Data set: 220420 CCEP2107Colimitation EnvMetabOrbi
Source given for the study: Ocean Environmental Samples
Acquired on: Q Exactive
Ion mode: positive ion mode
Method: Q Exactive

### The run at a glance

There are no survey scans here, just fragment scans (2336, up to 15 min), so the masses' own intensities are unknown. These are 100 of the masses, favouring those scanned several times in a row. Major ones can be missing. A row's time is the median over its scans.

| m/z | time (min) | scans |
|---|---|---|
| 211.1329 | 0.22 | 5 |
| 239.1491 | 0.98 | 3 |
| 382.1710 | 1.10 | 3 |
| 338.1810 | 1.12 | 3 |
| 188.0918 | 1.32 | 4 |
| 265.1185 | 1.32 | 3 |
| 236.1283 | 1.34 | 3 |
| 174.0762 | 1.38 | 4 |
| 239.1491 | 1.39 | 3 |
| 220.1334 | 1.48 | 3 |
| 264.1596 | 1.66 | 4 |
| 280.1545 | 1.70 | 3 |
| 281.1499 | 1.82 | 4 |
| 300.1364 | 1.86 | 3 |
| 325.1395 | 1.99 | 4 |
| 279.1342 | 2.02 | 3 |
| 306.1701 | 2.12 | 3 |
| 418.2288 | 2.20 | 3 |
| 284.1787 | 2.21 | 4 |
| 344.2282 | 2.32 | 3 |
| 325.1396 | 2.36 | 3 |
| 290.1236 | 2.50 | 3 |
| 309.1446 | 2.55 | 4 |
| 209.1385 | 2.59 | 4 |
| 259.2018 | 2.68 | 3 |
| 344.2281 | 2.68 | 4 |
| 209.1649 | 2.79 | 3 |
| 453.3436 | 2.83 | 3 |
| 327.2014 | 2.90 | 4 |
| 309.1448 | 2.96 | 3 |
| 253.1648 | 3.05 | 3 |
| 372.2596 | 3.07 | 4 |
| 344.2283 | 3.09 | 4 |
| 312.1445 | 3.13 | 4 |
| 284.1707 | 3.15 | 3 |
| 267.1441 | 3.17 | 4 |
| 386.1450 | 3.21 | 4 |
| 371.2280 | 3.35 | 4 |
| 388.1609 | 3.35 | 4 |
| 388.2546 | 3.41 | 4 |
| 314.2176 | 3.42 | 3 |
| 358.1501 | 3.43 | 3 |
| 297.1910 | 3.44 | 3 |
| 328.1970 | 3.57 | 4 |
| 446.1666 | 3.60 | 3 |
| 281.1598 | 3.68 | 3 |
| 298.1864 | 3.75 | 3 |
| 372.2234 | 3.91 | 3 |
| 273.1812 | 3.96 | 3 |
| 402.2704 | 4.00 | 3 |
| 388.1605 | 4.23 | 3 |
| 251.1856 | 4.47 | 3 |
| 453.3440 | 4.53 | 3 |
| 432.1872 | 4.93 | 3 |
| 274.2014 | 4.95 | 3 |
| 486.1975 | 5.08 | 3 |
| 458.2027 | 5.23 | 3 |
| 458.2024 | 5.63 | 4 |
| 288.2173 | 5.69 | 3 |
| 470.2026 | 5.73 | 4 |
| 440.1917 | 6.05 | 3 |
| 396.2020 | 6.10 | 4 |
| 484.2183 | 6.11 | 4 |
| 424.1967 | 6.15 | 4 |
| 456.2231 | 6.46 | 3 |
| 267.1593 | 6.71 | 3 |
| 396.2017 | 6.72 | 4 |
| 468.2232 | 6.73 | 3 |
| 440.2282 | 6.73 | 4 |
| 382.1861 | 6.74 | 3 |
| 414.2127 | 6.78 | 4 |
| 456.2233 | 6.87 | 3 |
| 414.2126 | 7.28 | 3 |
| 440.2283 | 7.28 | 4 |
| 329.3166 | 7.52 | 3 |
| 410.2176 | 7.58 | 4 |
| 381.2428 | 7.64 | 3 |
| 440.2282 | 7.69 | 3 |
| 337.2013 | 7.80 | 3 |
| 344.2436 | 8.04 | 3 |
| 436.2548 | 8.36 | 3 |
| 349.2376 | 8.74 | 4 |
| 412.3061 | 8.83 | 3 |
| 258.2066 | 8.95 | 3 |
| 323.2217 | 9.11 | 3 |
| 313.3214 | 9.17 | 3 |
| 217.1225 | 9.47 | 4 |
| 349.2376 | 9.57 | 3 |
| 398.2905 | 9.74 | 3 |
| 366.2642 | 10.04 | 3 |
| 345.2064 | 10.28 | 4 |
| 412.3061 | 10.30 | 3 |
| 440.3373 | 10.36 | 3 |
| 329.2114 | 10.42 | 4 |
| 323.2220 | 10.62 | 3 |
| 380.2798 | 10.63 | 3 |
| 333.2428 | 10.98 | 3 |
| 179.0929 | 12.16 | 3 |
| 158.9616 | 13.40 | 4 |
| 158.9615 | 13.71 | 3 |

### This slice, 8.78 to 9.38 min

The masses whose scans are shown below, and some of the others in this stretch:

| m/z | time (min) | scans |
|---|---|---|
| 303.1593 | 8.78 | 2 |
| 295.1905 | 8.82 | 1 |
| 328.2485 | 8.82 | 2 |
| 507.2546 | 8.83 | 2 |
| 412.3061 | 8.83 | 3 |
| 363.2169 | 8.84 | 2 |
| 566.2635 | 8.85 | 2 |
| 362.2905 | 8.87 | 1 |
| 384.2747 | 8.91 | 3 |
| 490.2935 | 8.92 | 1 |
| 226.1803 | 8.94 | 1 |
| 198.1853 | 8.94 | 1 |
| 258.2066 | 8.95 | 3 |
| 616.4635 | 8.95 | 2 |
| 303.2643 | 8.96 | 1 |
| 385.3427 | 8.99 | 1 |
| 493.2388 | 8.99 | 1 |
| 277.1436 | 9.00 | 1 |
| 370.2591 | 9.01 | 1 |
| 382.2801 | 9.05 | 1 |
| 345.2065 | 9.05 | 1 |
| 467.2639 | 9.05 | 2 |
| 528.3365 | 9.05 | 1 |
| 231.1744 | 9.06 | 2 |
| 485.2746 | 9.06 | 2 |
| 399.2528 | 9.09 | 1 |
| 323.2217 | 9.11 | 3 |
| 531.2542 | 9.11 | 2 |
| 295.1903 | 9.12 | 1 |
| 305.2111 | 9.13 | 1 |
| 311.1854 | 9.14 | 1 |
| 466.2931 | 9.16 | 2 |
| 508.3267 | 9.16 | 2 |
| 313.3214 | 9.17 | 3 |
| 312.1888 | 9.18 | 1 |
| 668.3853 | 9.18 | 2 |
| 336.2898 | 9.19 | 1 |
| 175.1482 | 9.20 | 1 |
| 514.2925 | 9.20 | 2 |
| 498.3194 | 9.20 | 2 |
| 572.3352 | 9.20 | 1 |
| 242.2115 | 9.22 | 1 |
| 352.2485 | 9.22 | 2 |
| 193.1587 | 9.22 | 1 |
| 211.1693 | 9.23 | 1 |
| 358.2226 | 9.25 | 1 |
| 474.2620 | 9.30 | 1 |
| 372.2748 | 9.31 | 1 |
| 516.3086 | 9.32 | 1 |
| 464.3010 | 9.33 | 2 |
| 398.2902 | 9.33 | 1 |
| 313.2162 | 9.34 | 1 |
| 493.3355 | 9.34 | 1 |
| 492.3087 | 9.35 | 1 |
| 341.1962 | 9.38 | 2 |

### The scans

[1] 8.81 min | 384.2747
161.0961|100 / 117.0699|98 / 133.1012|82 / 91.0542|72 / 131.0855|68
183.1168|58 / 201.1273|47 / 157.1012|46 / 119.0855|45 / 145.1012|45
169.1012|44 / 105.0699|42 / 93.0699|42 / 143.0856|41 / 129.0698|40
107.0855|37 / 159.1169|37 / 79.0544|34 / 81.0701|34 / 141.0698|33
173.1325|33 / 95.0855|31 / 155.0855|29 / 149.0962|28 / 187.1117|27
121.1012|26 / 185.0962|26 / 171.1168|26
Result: The ion is C21H38NO5+. Estimated probability 0.99.
Annotated peaks:
  79.0544: C6H7+
  81.0701: C6H9+
  91.0542: C7H7+
  93.0699: C7H9+
  95.0855: C7H11+
  105.0699: C8H9+
  107.0855: C8H11+
  117.0699: C9H9+
  119.0855: C9H11+
  121.1012: C9H13+
  129.0698: C10H9+
  131.0855: C10H11+
  133.1012: C10H13+
  141.0698: C11H9+
  143.0856: C11H11+
  145.1012: C11H13+
  149.0962: C10H13O+
  155.0855: C12H11+
  157.1012: C12H13+
  159.1169: C12H15+
  161.0961: C11H13O+
  169.1012: C13H13+
  171.1168: C13H15+
  173.1325: C13H17+
  183.1168: C14H15+
  185.0962: C13H13O+
  187.1117: C13H15O+
  201.1273: C14H17O+

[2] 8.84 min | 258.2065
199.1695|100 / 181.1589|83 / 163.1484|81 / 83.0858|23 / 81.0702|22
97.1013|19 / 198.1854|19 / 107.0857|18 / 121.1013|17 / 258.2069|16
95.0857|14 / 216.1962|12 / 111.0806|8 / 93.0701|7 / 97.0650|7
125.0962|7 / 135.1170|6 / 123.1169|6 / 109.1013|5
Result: The ion is C14H28NO3+. Estimated probability 1.00.
Annotated peaks:
  81.0702: C6H9+
  83.0858: C6H11+
  93.0701: C7H9+
  95.0857: C7H11+
  97.0650: C6H9O+
  97.1013: C7H13+
  107.0857: C8H11+
  109.1013: C8H13+
  111.0806: C7H11O+
  121.1013: C9H13+
  123.1169: C9H15+
  125.0962: C8H13O+
  135.1170: C10H15+
  163.1484: C12H19+
  181.1589: C12H21O+ loss of C2H7NO2
  198.1854: C12H24NO+ loss of C2H4O2
  199.1695: C12H23O2+ loss of C2H5NO
  216.1962: C12H26NO2+ loss of C2H2O
  258.2069: C14H28NO3+ (precursor)

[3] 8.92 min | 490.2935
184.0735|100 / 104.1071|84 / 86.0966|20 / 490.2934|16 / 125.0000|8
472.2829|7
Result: Lipid: LPC 16:3 (C24H44NO7P, [M+H]+). The chain is known only by its carbons and double bonds.
Annotated peaks:
  86.0966: C5H12N+
  104.1071: C5H14NO+
  125.0000: C2H6O4P+
  184.0735: C5H15NO4P+
  472.2829: C24H43NO6P+ loss of H2O
  490.2934: C24H45NO7P+ (precursor)

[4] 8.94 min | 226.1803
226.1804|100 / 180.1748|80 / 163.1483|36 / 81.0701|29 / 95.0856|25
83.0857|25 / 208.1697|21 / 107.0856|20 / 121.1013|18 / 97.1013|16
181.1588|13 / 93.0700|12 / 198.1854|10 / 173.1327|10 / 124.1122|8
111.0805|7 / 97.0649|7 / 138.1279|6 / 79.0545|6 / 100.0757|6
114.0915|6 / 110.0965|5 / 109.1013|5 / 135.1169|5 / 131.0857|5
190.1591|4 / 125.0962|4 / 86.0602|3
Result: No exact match. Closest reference: Brassylic acid, O=C(O)CCCCCCCCCCCC(=O)O ([M+H-H2O]+ 227.1642), shifted by -0.9840 (+HN -O). That gives C13H24NO2+. Suggests O replaced by NH (such as acid to amide). The scaffold is a hypothesis.
Annotated peaks:
  79.0545: C6H7+
  81.0701: C6H9+
  83.0857: C6H11+
  93.0700: C7H9+
  95.0856: C7H11+
  97.0649: C6H9O+
  97.1013: C7H13+
  100.0757: C5H10NO+
  107.0856: C8H11+
  109.1013: C8H13+
  110.0965: C7H12N+
  111.0805: C7H11O+
  114.0915: C6H12NO+
  121.1013: C9H13+
  124.1122: C8H14N+
  125.0962: C8H13O+
  131.0857: C10H11+
  135.1169: C10H15+ loss of C3H9NO2
  138.1279: C9H16N+ loss of C4H8O2
  163.1483: C12H19+ loss of CH5NO2
  173.1327: C13H17+ loss of 2 H2O + NH3
  180.1748: C12H22N+ loss of CH2O2
  181.1588: C12H21O+ loss of CH3NO
  190.1591: C13H20N+ loss of 2 H2O
  208.1697: C13H22NO+ loss of H2O
  226.1804: C13H24NO2+ (precursor)

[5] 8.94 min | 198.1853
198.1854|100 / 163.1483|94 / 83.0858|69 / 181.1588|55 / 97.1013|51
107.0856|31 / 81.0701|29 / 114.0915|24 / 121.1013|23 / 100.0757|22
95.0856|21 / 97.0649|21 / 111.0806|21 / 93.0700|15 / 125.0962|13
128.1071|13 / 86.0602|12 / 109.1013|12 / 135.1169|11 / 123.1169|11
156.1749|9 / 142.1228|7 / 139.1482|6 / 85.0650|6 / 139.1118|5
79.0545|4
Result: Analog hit: 3-hydroxylauric acid | CCCCCCCCCC(O)CC(=O)O | [M+H-H2O]+ | delta -0.9840 | +HN -O. That gives C12H24NO+. Suggests O replaced by NH (such as acid to amide).
Annotated peaks:
  79.0545: C6H7+
  81.0701: C6H9+
  83.0858: C6H11+
  85.0650: C5H9O+
  86.0602: C4H8NO+
  93.0700: C7H9+
  95.0856: C7H11+
  97.0649: C6H9O+
  97.1013: C7H13+
  100.0757: C5H10NO+ loss of C7H14
  107.0856: C8H11+
  109.1013: C8H13+ loss of C4H11NO
  111.0806: C7H11O+ loss of C5H13N
  114.0915: C6H12NO+ loss of C6H12
  121.1013: C9H13+
  123.1169: C9H15+ loss of C3H9NO
  125.0962: C8H13O+ loss of C4H11N
  128.1071: C7H14NO+ loss of C5H10
  135.1169: C10H15+
  139.1118: C9H15O+ loss of C3H9N
  139.1482: C10H19+ loss of C2H5NO
  142.1228: C8H16NO+ loss of C4H8
  163.1483: C12H19+ loss of H2O + NH3
  181.1588: C12H21O+ loss of NH3
  198.1854: C12H24NO+ (precursor)

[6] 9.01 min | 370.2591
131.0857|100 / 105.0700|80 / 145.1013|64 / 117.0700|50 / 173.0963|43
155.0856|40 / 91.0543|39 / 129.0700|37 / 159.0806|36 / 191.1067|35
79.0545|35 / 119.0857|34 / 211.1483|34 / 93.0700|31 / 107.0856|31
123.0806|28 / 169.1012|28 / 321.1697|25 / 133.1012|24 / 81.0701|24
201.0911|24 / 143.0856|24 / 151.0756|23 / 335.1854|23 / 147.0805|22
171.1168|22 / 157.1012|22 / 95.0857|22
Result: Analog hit: 2(3H)-Furanone, 5-[4-[1-(acetyloxy)-4-oxo-5-[(2Z)-2-penten-1-yl]-2-cyclopenten-1-yl]butyl]dihydro- | CCC=CCC1C(=O)C=CC1(CCCCC1CCC(=O)O1)OC(C)=O | [M+NH4]+ | delta +4.0313 | +H4. So [M+NH4]+ of C20H32O5. The link is tentative.
Annotated peaks:
  79.0545: C6H7+
  81.0701: C6H9+
  91.0543: C7H7+
  93.0700: C7H9+
  95.0857: C7H11+
  105.0700: C8H9+
  107.0856: C8H11+
  117.0700: C9H9+
  119.0857: C9H11+
  123.0806: C8H11O+
  129.0700: C10H9+
  131.0857: C10H11+
  133.1012: C10H13+
  143.0856: C11H11+
  145.1013: C11H13+
  147.0805: C10H11O+
  155.0856: C12H11+
  157.1012: C12H13+
  159.0806: C11H11O+
  169.1012: C13H13+
  173.0963: C12H13O+

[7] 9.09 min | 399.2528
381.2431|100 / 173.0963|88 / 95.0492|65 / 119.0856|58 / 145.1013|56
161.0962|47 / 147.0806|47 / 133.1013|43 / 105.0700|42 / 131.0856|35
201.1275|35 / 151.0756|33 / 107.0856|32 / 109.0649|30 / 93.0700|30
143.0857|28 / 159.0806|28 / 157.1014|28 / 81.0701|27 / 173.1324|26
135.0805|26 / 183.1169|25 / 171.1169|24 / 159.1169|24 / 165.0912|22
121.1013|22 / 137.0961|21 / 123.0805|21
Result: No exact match. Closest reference: terpestacin, CC1=CCC2(C)C(=O)C(=O)C(=C(C)CO)C2CCC(C)C(O)CCC(C)=CCC1 ([M+H]+ 403.2843), shifted by -4.0313 (-H4). So [M+H]+ of C25H34O4. The scaffold is a hypothesis.
Annotated peaks:
  81.0701: C6H9+
  93.0700: C7H9+
  105.0700: C8H9+
  107.0856: C8H11+
  119.0856: C9H11+
  121.1013: C9H13+
  123.0805: C8H11O+
  131.0856: C10H11+
  133.1013: C10H13+
  135.0805: C9H11O+
  137.0961: C9H13O+
  143.0857: C11H11+
  145.1013: C11H13+
  151.0756: C9H11O2+
  157.1014: C12H13+
  159.0806: C11H11O+
  159.1169: C12H15+
  161.0962: C11H13O+
  171.1169: C13H15+
  173.0963: C12H13O+
  173.1324: C13H17+
  201.1275: C14H17O+
  381.2431: C25H33O3+ loss of H2O

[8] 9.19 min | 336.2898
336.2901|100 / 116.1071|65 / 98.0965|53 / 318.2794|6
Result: Likely formula C21H37NO2 ([M+H]+, ion C21H38NO2+). Estimated probability 0.98.
Annotated peaks:
  98.0965: C6H12N+
  116.1071: C6H14NO+
  318.2794: C21H36NO+ loss of H2O
  336.2901: C21H38NO2+ (precursor)

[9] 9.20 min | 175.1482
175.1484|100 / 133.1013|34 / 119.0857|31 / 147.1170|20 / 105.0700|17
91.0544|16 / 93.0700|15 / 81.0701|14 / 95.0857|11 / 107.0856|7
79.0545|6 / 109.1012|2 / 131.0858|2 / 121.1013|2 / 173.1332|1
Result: The ion is C13H19+. Estimated probability 1.00.
Annotated peaks:
  79.0545: C6H7+ loss of C7H12
  81.0701: C6H9+ loss of C7H10
  91.0544: C7H7+ loss of C6H12
  93.0700: C7H9+ loss of C6H10
  95.0857: C7H11+ loss of C6H8
  105.0700: C8H9+ loss of C5H10
  107.0856: C8H11+ loss of C5H8
  109.1012: C8H13+ loss of C5H6
  119.0857: C9H11+ loss of C4H8
  121.1013: C9H13+ loss of C4H6
  131.0858: C10H11+ loss of C3H8
  133.1013: C10H13+ loss of C3H6
  147.1170: C11H15+ loss of C2H4
  175.1484: C13H19+ (precursor)

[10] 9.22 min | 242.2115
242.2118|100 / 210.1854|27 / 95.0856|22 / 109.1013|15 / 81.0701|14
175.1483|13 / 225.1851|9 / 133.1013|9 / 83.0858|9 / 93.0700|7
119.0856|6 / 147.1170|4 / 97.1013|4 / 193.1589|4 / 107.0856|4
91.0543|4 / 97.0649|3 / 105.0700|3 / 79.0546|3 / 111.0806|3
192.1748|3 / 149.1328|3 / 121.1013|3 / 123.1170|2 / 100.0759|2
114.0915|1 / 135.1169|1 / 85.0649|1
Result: The ion is C14H28NO2+. Estimated probability 1.00.
Annotated peaks:
  79.0546: C6H7+
  81.0701: C6H9+
  83.0858: C6H11+
  85.0649: C5H9O+
  91.0543: C7H7+
  93.0700: C7H9+
  95.0856: C7H11+
  97.0649: C6H9O+
  97.1013: C7H13+
  100.0759: C5H10NO+
  105.0700: C8H9+
  107.0856: C8H11+
  109.1013: C8H13+
  111.0806: C7H11O+
  114.0915: C6H12NO+
  119.0856: C9H11+
  121.1013: C9H13+
  123.1170: C9H15+
  133.1013: C10H13+
  147.1170: C11H15+
  149.1328: C11H17+
  175.1483: C13H19+
  192.1748: C13H22N+
  193.1589: C13H21O+
  210.1854: C13H24NO+ loss of CH4O
  225.1851: C14H25O2+ loss of NH3
  242.2118: C14H28NO2+ (precursor)

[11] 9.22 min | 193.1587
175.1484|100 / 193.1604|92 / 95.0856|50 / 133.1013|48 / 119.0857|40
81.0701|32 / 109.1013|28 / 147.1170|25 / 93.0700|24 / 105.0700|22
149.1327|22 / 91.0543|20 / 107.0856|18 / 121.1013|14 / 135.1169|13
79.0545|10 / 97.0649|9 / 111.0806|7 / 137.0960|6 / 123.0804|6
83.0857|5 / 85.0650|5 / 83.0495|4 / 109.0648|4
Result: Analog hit: FA 14:1 | [M+H-H2O]+ | delta -16.0313 | -CH4. Ion formula C13H21O+. The link is tentative.
Annotated peaks:
  79.0545: C6H7+
  81.0701: C6H9+
  83.0495: C5H7O+
  83.0857: C6H11+
  85.0650: C5H9O+
  91.0543: C7H7+
  93.0700: C7H9+
  95.0856: C7H11+ loss of C6H10O
  97.0649: C6H9O+ loss of C7H12
  105.0700: C8H9+ loss of C5H12O
  107.0856: C8H11+ loss of C5H10O
  109.0648: C7H9O+ loss of C6H12
  109.1013: C8H13+ loss of C5H8O
  111.0806: C7H11O+ loss of C6H10
  119.0857: C9H11+ loss of C4H10O
  121.1013: C9H13+ loss of C4H8O
  123.0804: C8H11O+ loss of C5H10
  133.1013: C10H13+ loss of C3H8O
  135.1169: C10H15+ loss of C3H6O
  137.0960: C9H13O+ loss of C4H8
  147.1170: C11H15+ loss of C2H6O
  149.1327: C11H17+ loss of C2H4O
  175.1484: C13H19+ loss of H2O
  193.1604: C13H21O+ (precursor)

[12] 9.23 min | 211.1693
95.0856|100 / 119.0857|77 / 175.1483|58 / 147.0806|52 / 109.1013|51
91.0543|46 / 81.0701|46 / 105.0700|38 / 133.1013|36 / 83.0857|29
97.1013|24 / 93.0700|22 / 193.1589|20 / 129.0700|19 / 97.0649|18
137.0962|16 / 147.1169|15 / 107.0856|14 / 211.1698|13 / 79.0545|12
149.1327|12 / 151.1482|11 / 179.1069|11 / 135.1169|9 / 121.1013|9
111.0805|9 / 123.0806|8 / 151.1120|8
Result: Likely formula C13H22O2 ([M+H]+, ion C13H23O2+). Estimated probability 0.88.
Annotated peaks:
  79.0545: C6H7+
  81.0701: C6H9+
  83.0857: C6H11+
  91.0543: C7H7+
  93.0700: C7H9+
  95.0856: C7H11+
  97.0649: C6H9O+
  97.1013: C7H13+
  105.0700: C8H9+
  107.0856: C8H11+
  109.1013: C8H13+
  111.0805: C7H11O+
  121.1013: C9H13+ loss of C4H10O2
  123.0806: C8H11O+ loss of C5H12O
  133.1013: C10H13+
  135.1169: C10H15+ loss of C3H8O2
  137.0962: C9H13O+ loss of C4H10O
  147.1169: C11H15+
  149.1327: C11H17+ loss of C2H6O2
  151.1120: C10H15O+ loss of C3H8O
  151.1482: C11H19+ loss of C2H4O2
  175.1483: C13H19+ loss of 2 H2O
  193.1589: C13H21O+ loss of H2O
  211.1698: C13H23O2+ (precursor)

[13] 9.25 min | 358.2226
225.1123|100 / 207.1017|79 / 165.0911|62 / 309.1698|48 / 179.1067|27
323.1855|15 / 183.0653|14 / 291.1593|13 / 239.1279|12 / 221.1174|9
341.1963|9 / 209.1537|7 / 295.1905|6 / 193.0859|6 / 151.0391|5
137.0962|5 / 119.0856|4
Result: Likely formula C18H28O6 ([M+NH4]+, ion C18H32NO6+). Estimated probability 0.99.
Annotated peaks:
  119.0856: C9H11+
  137.0962: C9H13O+
  151.0391: C8H7O3+
  165.0911: C10H13O2+
  179.1067: C11H15O2+
  183.0653: C9H11O4+
  193.0859: C11H13O3+
  209.1537: C13H21O2+
  225.1123: C12H17O4+
  239.1279: C13H19O4+
  291.1593: C17H23O4+
  295.1905: C17H27O4+ loss of CH5NO2
  309.1698: C17H25O5+
  323.1855: C18H27O5+ loss of H2O + NH3
  341.1963: C18H29O6+ loss of NH3

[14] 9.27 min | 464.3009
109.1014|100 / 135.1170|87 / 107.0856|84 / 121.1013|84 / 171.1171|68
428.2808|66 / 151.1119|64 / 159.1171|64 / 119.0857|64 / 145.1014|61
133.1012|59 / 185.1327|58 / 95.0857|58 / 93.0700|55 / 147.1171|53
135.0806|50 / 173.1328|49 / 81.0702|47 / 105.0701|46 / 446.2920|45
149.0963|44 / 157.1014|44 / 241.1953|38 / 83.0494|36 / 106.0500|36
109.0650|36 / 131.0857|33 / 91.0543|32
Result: Likely formula C26H41NO6 ([M+H]+, ion C26H42NO6+). Estimated probability 0.86.
Annotated peaks:
  81.0702: C6H9+
  83.0494: C5H7O+
  91.0543: C7H7+
  93.0700: C7H9+
  95.0857: C7H11+
  105.0701: C8H9+
  106.0500: C3H8NO3+
  107.0856: C8H11+
  109.0650: C7H9O+
  109.1014: C8H13+
  119.0857: C9H11+
  121.1013: C9H13+
  131.0857: C10H11+
  133.1012: C10H13+
  135.0806: C9H11O+
  135.1170: C10H15+
  145.1014: C11H13+
  147.1171: C11H15+
  149.0963: C10H13O+
  151.1119: C10H15O+
  157.1014: C12H13+
  159.1171: C12H15+
  171.1171: C13H15+
  173.1328: C13H17+
  185.1327: C14H17+
  241.1953: C18H25+
  428.2808: C26H38NO4+ loss of 2 H2O
  446.2920: C26H40NO5+ loss of H2O

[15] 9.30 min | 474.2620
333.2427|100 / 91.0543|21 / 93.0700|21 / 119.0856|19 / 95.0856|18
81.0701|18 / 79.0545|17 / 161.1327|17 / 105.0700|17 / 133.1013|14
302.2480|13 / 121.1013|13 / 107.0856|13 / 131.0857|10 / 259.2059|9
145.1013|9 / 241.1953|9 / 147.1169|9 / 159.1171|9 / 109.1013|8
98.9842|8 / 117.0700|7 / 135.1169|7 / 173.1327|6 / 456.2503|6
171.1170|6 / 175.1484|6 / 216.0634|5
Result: lysophosphatidylethanolamine; LPE 18:4; C23H40NO7P; [M+H]+.
Annotated peaks:
  79.0545: C6H7+
  81.0701: C6H9+
  91.0543: C7H7+
  93.0700: C7H9+
  95.0856: C7H11+
  98.9842: H4O4P+
  105.0700: C8H9+
  107.0856: C8H11+
  109.1013: C8H13+
  117.0700: C9H9+
  119.0856: C9H11+
  121.1013: C9H13+
  131.0857: C10H11+
  133.1013: C10H13+
  135.1169: C10H15+
  145.1013: C11H13+
  147.1169: C11H15+
  159.1171: C12H15+
  161.1327: C12H17+
  171.1170: C13H15+
  173.1327: C13H17+
  175.1484: C13H19+
  216.0634: C5H15NO6P+
  241.1953: C18H25+
  259.2059: C18H27O+
  302.2480: C20H32NO+
  333.2427: C21H33O3+
  456.2503: C23H39NO6P+ loss of H2O

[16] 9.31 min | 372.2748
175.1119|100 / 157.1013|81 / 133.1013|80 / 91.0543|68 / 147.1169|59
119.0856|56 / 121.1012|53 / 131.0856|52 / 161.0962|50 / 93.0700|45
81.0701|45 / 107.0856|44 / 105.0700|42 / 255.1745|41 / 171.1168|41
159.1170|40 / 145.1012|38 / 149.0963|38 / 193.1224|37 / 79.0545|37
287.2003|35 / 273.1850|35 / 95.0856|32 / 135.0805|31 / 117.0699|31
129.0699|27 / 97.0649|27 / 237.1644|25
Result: The ion is C20H38NO5+. Estimated probability 0.99.
Annotated peaks:
  79.0545: C6H7+
  81.0701: C6H9+
  91.0543: C7H7+
  93.0700: C7H9+
  95.0856: C7H11+
  97.0649: C6H9O+
  105.0700: C8H9+
  107.0856: C8H11+
  117.0699: C9H9+
  119.0856: C9H11+
  121.1012: C9H13+
  129.0699: C10H9+
  131.0856: C10H11+
  133.1013: C10H13+
  135.0805: C9H11O+
  145.1012: C11H13+
  147.1169: C11H15+
  149.0963: C10H13O+
  157.1013: C12H13+
  159.1170: C12H15+
  161.0962: C11H13O+
  171.1168: C13H15+
  175.1119: C12H15O+
  193.1224: C12H17O2+
  255.1745: C18H23O+
  273.1850: C18H25O2+
  287.2003: C19H27O2+

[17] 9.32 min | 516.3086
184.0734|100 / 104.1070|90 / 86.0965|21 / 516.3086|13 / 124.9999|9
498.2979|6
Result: lysophosphatidylcholine; LPC 18:4; C26H46NO7P; [M+H]+.
Annotated peaks:
  86.0965: C5H12N+
  104.1070: C5H14NO+
  124.9999: C2H6O4P+
  184.0734: C5H15NO4P+
  498.2979: C26H45NO6P+ loss of H2O
  516.3086: C26H47NO7P+ (precursor)

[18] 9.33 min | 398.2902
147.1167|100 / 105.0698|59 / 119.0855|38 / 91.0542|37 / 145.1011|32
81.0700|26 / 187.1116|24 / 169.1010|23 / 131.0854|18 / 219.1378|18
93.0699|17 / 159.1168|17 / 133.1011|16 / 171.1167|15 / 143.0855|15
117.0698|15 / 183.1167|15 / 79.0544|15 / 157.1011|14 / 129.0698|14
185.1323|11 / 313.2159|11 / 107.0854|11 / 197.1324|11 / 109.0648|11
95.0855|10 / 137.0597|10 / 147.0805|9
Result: Likely formula C22H36O5 ([M+NH4]+, ion C22H40NO5+). Estimated probability 0.97.
Annotated peaks:
  79.0544: C6H7+
  81.0700: C6H9+
  91.0542: C7H7+
  93.0699: C7H9+
  95.0855: C7H11+
  105.0698: C8H9+
  107.0854: C8H11+
  109.0648: C7H9O+
  117.0698: C9H9+
  119.0855: C9H11+
  129.0698: C10H9+
  131.0854: C10H11+
  133.1011: C10H13+
  137.0597: C8H9O2+
  143.0855: C11H11+
  145.1011: C11H13+
  147.0805: C10H11O+
  147.1167: C11H15+
  157.1011: C12H13+
  159.1168: C12H15+
  169.1010: C13H13+
  171.1167: C13H15+
  183.1167: C14H15+
  185.1323: C14H17+
  187.1116: C13H15O+
  197.1324: C15H17+
  313.2159: C21H29O2+

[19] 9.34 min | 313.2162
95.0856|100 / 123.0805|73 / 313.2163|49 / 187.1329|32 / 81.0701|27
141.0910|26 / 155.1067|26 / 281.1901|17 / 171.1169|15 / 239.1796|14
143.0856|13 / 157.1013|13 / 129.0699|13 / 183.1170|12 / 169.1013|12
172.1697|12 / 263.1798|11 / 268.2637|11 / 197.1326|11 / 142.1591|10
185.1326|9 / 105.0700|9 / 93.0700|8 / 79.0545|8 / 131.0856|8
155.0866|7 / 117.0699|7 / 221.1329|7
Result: The ion is C21H29O2+. Estimated probability 1.00.
Annotated peaks:
  79.0545: C6H7+
  81.0701: C6H9+
  93.0700: C7H9+
  95.0856: C7H11+
  105.0700: C8H9+
  117.0699: C9H9+
  123.0805: C8H11O+
  129.0699: C10H9+
  131.0856: C10H11+
  141.0910: C8H13O2+
  143.0856: C11H11+
  155.0866: C12H11+
  155.1067: C9H15O2+
  157.1013: C12H13+
  169.1013: C13H13+
  171.1169: C13H15+
  183.1170: C14H15+
  185.1326: C14H17+
  197.1326: C15H17+
  239.1796: C18H23+ loss of C3H6O2
  263.1798: C20H23+
  281.1901: C20H25O+ loss of CH4O
  313.2163: C21H29O2+ (precursor)

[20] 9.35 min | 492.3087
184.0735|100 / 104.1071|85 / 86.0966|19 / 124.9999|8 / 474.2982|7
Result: Lipid: LPC 16:2 (C24H46NO7P, [M+H]+).
Annotated peaks:
  86.0966: C5H12N+
  104.1071: C5H14NO+
  124.9999: C2H6O4P+
  184.0735: C5H15NO4P+
  474.2982: C24H45NO6P+ loss of H2O

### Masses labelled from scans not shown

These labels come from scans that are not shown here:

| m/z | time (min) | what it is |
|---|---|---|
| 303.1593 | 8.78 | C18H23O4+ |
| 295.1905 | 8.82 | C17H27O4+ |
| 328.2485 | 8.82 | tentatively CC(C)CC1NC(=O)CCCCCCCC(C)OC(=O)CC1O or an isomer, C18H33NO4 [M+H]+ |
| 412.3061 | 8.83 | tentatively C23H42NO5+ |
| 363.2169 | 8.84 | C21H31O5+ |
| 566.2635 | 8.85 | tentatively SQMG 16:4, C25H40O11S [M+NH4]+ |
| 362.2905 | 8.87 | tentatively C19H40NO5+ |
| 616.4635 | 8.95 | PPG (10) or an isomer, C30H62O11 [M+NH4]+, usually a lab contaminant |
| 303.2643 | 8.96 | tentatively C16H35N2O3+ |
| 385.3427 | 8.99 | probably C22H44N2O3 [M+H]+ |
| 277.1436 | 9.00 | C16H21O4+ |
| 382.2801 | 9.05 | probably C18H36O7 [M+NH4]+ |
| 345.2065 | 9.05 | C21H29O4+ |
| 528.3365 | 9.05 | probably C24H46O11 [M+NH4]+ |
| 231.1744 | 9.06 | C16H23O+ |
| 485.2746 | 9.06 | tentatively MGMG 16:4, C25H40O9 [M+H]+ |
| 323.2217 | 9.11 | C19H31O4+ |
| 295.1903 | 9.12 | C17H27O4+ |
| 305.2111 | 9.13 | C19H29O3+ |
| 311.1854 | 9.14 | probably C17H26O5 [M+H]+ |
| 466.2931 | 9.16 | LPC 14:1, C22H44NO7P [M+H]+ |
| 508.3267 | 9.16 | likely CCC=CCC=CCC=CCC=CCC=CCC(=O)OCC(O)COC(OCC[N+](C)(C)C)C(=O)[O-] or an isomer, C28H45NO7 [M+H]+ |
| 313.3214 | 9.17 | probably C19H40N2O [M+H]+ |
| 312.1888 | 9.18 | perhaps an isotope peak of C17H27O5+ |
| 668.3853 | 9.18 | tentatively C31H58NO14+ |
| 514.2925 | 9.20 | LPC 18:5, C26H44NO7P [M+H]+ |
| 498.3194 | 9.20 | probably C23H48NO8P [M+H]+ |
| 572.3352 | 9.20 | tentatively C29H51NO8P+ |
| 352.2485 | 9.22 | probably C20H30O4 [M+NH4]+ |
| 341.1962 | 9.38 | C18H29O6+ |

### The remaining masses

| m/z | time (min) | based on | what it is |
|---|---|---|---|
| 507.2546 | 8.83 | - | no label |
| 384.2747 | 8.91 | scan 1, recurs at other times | C21H38NO5+ (perhaps background, or a peak's tail) |
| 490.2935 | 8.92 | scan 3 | LPC 16:3, C24H44NO7P [M+H]+ |
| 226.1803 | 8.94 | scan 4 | C13H24NO2+ |
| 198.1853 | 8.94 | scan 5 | C12H24NO+ |
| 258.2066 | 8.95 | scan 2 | C14H28NO3+ |
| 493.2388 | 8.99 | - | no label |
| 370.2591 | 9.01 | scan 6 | probably C20H32O5 [M+NH4]+ |
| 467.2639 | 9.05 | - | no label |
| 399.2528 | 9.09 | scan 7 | probably C25H34O4 [M+H]+ |
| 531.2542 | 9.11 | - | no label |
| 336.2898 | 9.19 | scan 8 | probably C21H37NO2 [M+H]+ |
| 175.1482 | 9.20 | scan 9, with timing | probably [M+H-2H2O]+ of the molecule that gives 211.1693 (C13H22O2) |
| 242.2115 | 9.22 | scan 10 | C14H28NO2+ |
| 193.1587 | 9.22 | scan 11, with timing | probably [M+H-H2O]+ of the molecule that gives 211.1693 (C13H22O2) |
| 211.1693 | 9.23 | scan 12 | probably C13H22O2 [M+H]+ |
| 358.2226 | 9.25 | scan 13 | probably C18H28O6 [M+NH4]+ |
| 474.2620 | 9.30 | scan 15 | LPE 18:4, C23H40NO7P [M+H]+ |
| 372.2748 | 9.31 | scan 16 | C20H38NO5+ |
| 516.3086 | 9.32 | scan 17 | LPC 18:4, C26H46NO7P [M+H]+ |
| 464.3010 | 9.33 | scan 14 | probably C26H41NO6 [M+H]+ |
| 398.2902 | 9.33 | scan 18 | probably C22H36O5 [M+NH4]+ |
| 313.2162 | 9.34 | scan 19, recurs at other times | C21H29O2+ (perhaps background, or a peak's tail) |
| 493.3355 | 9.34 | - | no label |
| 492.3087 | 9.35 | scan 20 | LPC 16:2, C24H46NO7P [M+H]+ |

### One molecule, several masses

- At 9.23 min, 3 masses probably come from one molecule, C13H22O2: 211.1693 [M+H]+, 193.1587 [M+H-H2O]+ and 175.1482 [M+H-2H2O]+.